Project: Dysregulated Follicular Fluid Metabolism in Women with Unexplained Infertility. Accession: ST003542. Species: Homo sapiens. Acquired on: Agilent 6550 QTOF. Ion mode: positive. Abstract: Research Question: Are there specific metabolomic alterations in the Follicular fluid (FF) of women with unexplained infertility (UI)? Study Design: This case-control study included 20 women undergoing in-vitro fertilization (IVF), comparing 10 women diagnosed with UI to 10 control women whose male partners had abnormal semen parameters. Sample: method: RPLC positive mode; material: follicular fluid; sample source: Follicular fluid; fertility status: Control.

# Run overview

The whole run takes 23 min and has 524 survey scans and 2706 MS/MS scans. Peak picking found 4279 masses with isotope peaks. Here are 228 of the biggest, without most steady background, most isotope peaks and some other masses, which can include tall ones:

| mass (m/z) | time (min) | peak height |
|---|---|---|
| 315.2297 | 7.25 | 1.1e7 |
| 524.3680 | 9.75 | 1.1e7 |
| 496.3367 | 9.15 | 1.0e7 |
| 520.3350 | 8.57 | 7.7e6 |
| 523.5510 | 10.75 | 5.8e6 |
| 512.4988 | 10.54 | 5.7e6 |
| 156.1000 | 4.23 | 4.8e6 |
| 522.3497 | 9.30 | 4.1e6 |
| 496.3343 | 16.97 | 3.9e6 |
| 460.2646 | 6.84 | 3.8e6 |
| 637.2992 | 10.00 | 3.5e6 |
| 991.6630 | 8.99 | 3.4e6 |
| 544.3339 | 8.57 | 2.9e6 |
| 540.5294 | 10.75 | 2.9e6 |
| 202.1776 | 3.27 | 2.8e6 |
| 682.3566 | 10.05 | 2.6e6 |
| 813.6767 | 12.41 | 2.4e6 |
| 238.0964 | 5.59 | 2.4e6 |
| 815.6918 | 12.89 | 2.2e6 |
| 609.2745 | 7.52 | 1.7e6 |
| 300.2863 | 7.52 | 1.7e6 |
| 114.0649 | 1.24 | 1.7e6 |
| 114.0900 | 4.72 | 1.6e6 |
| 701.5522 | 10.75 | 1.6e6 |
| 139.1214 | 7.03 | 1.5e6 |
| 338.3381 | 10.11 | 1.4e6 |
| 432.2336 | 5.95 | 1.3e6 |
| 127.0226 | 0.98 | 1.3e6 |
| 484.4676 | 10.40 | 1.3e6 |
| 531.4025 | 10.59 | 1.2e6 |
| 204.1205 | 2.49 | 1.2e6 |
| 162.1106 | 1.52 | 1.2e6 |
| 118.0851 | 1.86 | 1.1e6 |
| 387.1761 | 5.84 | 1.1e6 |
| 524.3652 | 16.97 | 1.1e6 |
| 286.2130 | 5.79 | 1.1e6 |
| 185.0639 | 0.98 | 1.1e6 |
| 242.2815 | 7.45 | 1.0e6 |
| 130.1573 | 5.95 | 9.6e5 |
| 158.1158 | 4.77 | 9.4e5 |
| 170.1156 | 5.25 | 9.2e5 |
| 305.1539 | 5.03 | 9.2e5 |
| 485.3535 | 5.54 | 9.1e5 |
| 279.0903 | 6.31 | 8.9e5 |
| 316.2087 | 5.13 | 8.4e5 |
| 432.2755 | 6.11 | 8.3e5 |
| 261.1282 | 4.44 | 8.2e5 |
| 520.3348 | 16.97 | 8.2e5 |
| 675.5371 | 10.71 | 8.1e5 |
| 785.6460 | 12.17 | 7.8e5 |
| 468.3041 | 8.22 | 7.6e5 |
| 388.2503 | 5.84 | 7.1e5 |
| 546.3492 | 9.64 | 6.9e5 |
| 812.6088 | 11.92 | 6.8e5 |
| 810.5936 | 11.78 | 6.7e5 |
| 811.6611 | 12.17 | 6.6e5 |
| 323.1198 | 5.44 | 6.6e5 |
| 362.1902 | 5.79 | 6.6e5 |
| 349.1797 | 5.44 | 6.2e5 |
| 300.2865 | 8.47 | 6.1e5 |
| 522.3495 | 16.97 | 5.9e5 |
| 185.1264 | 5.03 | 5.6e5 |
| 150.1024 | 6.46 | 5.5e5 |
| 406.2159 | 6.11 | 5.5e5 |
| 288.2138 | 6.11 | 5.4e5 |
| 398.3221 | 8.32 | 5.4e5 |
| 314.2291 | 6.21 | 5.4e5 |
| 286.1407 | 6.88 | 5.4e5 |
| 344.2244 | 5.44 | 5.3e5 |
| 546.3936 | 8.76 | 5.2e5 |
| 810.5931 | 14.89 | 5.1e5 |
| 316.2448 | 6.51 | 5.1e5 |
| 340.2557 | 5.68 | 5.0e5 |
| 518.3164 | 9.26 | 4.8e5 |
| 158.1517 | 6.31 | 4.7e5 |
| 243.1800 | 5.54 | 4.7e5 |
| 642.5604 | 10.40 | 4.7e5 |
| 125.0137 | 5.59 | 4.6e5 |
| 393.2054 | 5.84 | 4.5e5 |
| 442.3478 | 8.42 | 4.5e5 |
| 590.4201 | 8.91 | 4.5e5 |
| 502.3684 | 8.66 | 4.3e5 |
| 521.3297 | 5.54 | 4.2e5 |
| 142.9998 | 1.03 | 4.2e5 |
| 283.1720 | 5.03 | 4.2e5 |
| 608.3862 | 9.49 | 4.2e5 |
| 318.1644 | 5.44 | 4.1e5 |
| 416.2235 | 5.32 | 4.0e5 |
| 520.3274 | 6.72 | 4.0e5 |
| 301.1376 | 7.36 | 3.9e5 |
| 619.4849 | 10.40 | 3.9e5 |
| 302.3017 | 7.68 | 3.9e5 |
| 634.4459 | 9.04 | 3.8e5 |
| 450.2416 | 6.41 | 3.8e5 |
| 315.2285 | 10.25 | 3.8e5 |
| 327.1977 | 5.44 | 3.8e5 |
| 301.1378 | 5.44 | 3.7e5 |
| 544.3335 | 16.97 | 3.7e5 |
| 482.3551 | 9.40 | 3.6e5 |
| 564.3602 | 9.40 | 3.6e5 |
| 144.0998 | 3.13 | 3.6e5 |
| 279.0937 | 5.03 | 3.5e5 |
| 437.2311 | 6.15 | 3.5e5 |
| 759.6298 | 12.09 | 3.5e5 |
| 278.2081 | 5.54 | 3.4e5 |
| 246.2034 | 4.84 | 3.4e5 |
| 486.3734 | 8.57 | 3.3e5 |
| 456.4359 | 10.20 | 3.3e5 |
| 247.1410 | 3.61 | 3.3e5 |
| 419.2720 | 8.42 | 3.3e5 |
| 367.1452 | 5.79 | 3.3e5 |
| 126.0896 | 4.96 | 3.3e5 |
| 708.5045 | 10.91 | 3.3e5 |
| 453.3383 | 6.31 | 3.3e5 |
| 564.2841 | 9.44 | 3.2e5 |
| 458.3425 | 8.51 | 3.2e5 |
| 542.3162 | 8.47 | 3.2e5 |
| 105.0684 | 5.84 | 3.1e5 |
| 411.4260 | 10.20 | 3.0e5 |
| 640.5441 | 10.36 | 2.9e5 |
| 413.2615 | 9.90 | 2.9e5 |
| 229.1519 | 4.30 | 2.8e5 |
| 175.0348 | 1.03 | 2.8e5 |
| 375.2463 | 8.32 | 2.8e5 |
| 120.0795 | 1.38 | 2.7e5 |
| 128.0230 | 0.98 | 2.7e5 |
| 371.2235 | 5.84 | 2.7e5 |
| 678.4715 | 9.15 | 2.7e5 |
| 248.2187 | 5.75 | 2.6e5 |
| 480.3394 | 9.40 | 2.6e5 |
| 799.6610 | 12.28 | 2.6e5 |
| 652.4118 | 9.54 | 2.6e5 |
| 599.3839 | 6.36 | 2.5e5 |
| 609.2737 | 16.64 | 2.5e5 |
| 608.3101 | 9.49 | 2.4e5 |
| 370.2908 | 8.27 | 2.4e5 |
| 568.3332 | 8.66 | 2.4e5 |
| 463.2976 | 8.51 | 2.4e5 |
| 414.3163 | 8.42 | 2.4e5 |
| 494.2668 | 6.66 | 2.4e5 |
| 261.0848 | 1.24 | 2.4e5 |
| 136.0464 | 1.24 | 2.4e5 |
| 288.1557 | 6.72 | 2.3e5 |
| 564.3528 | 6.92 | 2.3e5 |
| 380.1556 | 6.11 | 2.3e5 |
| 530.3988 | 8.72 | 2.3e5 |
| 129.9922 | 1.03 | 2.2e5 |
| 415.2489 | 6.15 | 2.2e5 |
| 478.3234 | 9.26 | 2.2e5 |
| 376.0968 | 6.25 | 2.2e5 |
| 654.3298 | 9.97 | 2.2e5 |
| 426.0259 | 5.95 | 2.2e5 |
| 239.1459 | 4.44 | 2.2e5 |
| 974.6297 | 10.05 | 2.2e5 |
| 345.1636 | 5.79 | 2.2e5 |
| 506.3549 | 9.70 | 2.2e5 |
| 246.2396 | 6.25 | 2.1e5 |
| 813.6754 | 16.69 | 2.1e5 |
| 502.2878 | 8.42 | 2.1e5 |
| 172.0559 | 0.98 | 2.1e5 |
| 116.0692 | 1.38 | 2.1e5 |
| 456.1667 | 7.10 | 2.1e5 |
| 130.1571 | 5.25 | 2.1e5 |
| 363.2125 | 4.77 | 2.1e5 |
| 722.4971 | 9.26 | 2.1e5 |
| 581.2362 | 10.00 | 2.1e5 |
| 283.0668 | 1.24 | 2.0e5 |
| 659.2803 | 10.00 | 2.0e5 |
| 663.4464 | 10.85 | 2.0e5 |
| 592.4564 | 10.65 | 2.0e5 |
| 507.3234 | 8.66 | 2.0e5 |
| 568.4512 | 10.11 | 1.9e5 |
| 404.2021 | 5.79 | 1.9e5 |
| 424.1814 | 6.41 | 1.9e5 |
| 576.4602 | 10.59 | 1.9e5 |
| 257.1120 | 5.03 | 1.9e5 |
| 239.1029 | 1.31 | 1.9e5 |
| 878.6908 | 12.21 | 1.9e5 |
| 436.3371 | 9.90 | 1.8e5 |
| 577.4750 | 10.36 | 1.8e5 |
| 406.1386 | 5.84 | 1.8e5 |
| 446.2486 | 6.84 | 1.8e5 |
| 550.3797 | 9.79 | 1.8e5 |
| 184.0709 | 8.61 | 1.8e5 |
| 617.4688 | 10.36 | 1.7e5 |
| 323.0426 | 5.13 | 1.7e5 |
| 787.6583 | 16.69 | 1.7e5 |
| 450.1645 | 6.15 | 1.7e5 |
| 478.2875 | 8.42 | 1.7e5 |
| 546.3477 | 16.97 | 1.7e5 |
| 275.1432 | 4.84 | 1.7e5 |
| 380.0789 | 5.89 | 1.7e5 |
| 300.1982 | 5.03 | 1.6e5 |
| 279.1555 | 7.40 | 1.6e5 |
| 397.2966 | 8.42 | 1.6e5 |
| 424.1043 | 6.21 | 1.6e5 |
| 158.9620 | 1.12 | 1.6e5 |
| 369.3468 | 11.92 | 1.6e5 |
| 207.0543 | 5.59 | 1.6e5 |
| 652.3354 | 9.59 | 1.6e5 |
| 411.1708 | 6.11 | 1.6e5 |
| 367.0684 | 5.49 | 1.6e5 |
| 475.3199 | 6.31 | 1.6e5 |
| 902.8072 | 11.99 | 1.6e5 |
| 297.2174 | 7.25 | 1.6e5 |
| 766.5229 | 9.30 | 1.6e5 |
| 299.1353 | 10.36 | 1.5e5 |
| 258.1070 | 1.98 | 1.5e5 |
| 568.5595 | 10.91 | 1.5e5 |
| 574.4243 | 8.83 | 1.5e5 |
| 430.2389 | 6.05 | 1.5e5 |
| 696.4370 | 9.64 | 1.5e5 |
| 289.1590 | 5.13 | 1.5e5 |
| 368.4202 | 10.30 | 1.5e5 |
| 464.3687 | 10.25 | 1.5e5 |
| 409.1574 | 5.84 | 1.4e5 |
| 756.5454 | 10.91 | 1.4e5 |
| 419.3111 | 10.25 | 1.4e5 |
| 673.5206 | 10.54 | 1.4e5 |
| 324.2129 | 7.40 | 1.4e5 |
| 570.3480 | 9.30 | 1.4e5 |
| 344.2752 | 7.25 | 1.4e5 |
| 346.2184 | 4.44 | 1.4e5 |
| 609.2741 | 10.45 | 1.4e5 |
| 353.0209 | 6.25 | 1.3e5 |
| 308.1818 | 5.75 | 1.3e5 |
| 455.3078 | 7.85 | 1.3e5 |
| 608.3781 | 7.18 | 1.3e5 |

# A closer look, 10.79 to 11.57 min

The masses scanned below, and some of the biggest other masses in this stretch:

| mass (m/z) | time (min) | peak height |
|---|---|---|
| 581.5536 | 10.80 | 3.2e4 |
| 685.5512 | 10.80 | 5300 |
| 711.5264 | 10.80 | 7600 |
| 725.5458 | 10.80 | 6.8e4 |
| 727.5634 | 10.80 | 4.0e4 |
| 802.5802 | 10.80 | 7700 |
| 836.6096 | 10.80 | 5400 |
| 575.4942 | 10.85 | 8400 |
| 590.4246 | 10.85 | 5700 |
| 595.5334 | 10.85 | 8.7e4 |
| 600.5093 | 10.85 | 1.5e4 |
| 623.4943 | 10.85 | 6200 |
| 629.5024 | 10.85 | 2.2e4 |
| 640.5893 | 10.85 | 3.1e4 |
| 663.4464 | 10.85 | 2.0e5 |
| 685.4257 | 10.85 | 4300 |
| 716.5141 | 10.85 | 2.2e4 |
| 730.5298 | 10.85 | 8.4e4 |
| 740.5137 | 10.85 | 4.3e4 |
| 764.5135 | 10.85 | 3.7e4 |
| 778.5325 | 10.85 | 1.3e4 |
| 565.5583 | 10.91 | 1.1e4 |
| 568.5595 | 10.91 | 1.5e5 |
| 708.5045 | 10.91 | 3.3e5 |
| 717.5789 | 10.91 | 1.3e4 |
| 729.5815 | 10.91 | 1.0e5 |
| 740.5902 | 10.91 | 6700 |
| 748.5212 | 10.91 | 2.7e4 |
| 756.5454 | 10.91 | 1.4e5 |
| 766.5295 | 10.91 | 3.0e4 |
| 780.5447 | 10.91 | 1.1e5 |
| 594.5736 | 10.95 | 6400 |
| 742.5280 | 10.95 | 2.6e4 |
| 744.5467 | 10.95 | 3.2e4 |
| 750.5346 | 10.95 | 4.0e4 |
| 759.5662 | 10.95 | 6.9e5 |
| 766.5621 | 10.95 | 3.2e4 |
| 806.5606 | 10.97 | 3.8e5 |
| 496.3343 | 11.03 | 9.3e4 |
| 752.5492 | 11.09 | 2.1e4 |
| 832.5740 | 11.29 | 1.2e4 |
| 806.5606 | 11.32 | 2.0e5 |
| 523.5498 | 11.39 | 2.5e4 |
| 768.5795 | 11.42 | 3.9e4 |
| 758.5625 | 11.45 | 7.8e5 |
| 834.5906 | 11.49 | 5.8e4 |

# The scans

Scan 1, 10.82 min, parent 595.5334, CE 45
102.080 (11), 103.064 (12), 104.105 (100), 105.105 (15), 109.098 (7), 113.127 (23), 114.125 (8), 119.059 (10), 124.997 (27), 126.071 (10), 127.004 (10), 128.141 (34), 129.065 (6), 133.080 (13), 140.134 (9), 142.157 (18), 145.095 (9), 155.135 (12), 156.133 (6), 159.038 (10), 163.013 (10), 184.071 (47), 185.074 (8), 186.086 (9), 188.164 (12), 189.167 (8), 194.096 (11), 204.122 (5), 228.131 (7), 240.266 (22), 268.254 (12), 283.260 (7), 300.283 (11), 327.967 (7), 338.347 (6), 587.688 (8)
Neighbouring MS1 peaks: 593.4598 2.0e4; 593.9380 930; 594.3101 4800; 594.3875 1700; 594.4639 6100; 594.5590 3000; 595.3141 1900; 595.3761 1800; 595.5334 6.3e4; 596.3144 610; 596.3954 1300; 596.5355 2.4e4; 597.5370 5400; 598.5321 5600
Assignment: Fragments with one fitting formula: 129.065 C5H9N2O2+, 119.059 C7H7N2+, 104.105 C5H14NO+.

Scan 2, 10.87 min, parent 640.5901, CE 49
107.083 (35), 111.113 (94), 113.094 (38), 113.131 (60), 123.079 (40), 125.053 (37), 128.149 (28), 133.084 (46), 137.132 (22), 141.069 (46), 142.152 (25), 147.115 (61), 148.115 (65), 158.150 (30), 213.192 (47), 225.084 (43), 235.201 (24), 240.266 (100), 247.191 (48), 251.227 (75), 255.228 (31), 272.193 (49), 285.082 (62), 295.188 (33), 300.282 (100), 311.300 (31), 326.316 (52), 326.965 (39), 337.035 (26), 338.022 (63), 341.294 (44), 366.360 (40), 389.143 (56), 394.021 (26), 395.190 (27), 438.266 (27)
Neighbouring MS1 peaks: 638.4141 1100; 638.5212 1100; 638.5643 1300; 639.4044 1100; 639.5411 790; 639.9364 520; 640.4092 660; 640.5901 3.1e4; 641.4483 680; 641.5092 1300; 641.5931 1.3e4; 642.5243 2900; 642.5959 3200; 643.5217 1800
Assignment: Fragments with one fitting formula: 147.115 C11H15+, 141.069 C11H9+, 137.132 C10H17+.

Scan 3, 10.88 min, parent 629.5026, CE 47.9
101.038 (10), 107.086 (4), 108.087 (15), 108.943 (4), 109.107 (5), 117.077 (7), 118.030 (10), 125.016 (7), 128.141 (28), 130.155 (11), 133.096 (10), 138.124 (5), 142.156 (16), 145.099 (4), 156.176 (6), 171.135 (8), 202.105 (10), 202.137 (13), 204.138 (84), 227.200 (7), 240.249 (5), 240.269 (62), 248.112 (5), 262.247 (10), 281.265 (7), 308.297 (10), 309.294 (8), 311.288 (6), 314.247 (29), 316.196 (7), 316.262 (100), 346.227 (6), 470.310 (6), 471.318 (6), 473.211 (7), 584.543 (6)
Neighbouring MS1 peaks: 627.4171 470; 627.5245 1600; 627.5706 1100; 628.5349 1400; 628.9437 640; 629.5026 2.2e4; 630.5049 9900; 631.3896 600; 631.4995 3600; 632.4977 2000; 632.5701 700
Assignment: Fragments with one fitting formula: 133.096 C5H13N2O2+, 128.141 C8H18N+, 101.038 C8H5+.

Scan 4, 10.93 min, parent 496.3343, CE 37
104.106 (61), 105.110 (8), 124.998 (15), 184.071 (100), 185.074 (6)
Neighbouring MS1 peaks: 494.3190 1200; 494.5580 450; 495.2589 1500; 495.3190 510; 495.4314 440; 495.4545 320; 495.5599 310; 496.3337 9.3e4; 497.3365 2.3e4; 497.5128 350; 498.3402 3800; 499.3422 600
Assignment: LPC 16:0, C24H50NO7P, [M+H]+; lysophosphatidylcholine by its class-specific fragments. The spectrum gives chain length, not branching or attachment site.
Peak assignments:
104.106 = C5H14NO+

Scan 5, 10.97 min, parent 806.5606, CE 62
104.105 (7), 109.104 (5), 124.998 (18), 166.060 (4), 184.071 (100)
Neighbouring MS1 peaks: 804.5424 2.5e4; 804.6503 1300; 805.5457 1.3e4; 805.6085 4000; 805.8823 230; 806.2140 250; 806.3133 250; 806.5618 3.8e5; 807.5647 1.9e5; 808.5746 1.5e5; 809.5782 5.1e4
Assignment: Best ion formula, uncertain: C46H81NO8P+. A better scan would help confirm this. Estimated probability 0.80.
Peak assignments:
124.998 = C2H6O4P+

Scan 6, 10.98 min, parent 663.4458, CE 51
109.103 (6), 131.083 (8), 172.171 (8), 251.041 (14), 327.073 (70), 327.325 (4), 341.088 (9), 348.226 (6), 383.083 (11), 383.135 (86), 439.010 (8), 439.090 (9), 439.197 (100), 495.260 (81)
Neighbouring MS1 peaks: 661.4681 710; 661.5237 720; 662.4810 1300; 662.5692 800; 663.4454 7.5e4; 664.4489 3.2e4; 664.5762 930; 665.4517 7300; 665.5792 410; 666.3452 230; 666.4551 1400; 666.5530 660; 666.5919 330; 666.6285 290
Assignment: [M+H]+ of C42H63O4P, probably Tris(2,4-di-tert-butylphenyl)phosphate, CC(C)(C)c1ccc(OP(=O)(Oc2ccc(C(C)(C)C)cc2C(C)(C)C)Oc2ccc(C(C)(C)C)cc2C(C)(C)C)c(C(C)(C)C)c1. Estimated probability 0.77. Class: Organic phosphoric acids and derivatives. A better scan would help confirm this.
Possible structures for C42H63O4P [M+H]+ (probability):
Tris(2,4-di-tert-butylphenyl)phosphate, CC(C)(C)c1ccc(OP(=O)(Oc2ccc(C(C)(C)C)cc2C(C)(C)C)Oc2ccc(C(C)(C)C)cc2C(C)(C)C)c(C(C)(C)C)c1 (77%)
tris(3,5-ditert-butylphenyl) phosphate, CC(C)(C)c1cc(OP(=O)(Oc2cc(C(C)(C)C)cc(C(C)(C)C)c2)Oc2cc(C(C)(C)C)cc(C(C)(C)C)c2)cc(C(C)(C)C)c1 (3%)
none of these (20%)
Peak assignments:
383.135 = C22H24O4P+
439.197 = C26H32O4P+
495.260 = C30H40O4P+

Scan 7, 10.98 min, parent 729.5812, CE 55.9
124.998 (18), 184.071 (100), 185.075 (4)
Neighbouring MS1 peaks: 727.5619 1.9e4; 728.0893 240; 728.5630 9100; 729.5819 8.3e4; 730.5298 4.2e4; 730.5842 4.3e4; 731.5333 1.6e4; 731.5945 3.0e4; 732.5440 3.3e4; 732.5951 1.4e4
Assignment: C41H82N2O6P+; most likely C41H81N2O6P as [M+H]+. No structure assigned. Estimated probability 0.98. Class: Sphingolipids.
Peak assignments:
184.071 = C5H15NO4P+

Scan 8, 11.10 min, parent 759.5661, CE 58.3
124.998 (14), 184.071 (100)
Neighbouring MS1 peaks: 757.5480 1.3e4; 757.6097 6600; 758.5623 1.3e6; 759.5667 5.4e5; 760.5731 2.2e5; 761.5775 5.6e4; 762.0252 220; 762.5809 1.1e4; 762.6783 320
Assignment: Probably PC 34:2, C42H80NO8P, as [M+H]+. The selected precursor is its M+1 isotope peak. Estimated probability 0.82.

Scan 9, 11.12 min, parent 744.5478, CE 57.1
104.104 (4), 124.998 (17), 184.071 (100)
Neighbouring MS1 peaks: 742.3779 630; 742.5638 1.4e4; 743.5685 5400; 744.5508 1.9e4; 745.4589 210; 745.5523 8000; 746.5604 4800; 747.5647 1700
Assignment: Ion formula C41H79NO8P+; adduct and structure open. Estimated probability 1.00. Class: Glycerophospholipids.
Peak assignments:
124.998 = C2H6O4P+
184.071 = C5H15NO4P+

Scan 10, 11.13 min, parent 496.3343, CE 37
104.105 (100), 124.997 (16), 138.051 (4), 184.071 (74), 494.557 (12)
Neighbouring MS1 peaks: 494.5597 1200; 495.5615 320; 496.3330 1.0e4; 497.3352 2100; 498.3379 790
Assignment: LPC 16:0, C24H50NO7P, [M+H]+; lysophosphatidylcholine by its class-specific fragments.
Peak assignments:
184.071 = C5H15NO4P+

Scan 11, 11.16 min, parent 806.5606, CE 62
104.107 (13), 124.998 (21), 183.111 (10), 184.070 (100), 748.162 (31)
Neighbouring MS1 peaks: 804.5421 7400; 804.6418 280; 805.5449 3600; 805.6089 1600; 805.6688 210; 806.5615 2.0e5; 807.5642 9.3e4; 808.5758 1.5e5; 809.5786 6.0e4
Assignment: Ion formula C46H81NO8P+; adduct and structure open. A better scan would help confirm this.

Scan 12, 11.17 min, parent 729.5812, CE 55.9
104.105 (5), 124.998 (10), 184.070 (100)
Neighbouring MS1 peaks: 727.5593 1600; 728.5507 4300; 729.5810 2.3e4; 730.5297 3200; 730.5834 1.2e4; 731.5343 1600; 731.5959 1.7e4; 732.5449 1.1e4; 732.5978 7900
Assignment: [M+H]+ of SM 36:2;O2, C41H81N2O6P (rule-based lipid annotation).
Peak assignments:
104.105 = C5H14NO+
124.998 = C4HN2O3+

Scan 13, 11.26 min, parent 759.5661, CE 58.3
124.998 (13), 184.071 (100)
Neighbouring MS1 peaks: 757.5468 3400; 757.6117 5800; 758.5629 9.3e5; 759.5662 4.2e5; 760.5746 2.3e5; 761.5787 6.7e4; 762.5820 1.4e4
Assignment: Probably PC 34:2, C42H80NO8P, as [M+H]+. The selected precursor is its M+1 isotope peak. Estimated probability 0.79.

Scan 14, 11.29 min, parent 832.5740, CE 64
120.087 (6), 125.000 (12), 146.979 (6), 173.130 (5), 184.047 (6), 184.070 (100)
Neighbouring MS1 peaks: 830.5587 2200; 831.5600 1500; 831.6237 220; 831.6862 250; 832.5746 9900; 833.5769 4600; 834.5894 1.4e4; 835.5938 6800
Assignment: Ion formula C48H83NO8P+; adduct and structure open. Estimated probability 0.93. Class: Glycerophospholipids. A better scan would help confirm this.
Peak assignments:
125.000 = C2H6O4P+

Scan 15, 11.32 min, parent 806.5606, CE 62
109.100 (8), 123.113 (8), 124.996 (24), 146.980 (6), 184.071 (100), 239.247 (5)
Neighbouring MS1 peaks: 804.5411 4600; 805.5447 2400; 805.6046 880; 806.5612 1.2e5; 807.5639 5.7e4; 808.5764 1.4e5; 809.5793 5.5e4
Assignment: C46H81NO8P+; most likely C46H80NO8P as [M+H]+. No structure assigned. Estimated probability 0.77. Class: Glycerophospholipids. A better scan would help confirm this.
Peak assignments:
109.100 = C8H13+
184.071 = C5H15NO4P+

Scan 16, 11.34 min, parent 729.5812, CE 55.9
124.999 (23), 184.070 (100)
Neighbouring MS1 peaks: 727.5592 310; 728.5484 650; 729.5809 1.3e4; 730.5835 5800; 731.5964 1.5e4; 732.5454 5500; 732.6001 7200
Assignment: Ion formula C41H82N2O6P+; adduct and structure open.

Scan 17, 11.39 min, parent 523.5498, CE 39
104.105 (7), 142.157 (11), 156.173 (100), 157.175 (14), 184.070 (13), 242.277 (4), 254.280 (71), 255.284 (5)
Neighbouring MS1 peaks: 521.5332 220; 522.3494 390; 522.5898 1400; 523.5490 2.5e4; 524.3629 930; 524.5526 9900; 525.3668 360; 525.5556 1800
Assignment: Fragments with one fitting formula: 156.173 C10H22N+, 104.105 C5H14NO+.

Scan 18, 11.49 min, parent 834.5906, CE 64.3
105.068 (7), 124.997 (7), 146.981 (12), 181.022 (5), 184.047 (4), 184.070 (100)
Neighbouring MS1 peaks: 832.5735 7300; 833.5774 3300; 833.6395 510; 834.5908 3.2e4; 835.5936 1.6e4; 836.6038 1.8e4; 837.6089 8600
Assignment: Ion formula C48H85NO8P+; adduct and structure open. Estimated probability 0.99.

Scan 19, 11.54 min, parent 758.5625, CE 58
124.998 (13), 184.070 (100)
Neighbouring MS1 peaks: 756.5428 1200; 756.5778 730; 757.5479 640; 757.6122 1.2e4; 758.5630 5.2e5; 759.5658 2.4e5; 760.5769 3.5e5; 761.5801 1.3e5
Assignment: Ion formula C42H81NO8P+; adduct and structure open. Estimated probability 0.99. Class: Glycerophospholipids.
Peak assignments:
124.998 = C2H6O4P+

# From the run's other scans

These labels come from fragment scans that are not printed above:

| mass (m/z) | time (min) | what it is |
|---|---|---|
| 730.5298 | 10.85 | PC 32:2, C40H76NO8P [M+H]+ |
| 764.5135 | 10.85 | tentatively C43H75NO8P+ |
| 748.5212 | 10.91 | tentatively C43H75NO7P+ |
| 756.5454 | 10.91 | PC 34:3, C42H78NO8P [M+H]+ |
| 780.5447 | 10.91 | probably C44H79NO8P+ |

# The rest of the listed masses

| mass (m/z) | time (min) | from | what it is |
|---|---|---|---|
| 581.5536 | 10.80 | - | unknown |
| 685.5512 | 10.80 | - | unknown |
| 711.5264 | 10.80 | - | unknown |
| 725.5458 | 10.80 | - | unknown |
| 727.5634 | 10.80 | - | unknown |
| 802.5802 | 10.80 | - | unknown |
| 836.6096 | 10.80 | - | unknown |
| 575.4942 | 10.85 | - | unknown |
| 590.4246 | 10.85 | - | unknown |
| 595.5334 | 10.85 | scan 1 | unknown |
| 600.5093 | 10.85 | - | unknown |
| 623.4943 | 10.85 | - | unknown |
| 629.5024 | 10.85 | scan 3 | unknown |
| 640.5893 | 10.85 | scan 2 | unknown |
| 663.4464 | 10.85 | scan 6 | likely Tris(2,4-di-tert-butylphenyl)phosphate, C42H63O4P [M+H]+, usually a lab contaminant |
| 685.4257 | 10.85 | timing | probably [M+Na]+ of the molecule that gives 663.4464 (likely Tris(2,4-di-tert-butylphenyl)phosphate), usually a lab contaminant |
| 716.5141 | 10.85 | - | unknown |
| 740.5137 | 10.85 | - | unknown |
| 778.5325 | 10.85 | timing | probably [M+Na]+ of the molecule that gives 756.5454 (PC 34:3) |
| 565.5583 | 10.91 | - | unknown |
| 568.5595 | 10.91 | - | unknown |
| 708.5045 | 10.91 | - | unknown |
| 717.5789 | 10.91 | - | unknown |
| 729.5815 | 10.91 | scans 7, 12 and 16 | SM 36:2;O2, C41H81N2O6P [M+H]+ |
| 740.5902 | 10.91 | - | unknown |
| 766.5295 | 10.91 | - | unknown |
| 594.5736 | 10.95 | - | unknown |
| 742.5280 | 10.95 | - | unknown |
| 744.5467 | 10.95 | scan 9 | C41H79NO8P+ |
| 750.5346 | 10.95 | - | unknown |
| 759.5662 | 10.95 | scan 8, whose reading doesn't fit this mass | unknown |
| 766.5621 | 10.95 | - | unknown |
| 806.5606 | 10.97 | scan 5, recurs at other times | tentatively C46H81NO8P+ (perhaps background, or a peak's tail) |
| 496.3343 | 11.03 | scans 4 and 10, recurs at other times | LPC 16:0, C24H50NO7P [M+H]+ (perhaps background, or a peak's tail) |
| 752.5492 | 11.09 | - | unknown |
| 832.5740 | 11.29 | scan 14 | probably C48H83NO8P+ |
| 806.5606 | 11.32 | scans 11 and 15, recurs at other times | probably C46H80NO8P [M+H]+ (perhaps background, or a peak's tail) |
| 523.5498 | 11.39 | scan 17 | unknown |
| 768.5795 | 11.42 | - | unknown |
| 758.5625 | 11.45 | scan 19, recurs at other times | C42H81NO8P+ (perhaps background, or a peak's tail) |
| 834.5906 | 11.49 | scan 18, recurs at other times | C48H85NO8P+ (perhaps background, or a peak's tail) |

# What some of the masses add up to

- At 10.85 min, 2 masses probably come from one molecule, likely Tris(2,4-di-tert-butylphenyl)phosphate (C42H63O4P), usually a lab contaminant: 663.4464 [M+H]+ and 685.4257 [M+Na]+.
- At 10.91 min, 2 masses probably come from one molecule, PC 34:3 (C42H78NO8P): 756.5454 [M+H]+ and 778.5325 [M+Na]+.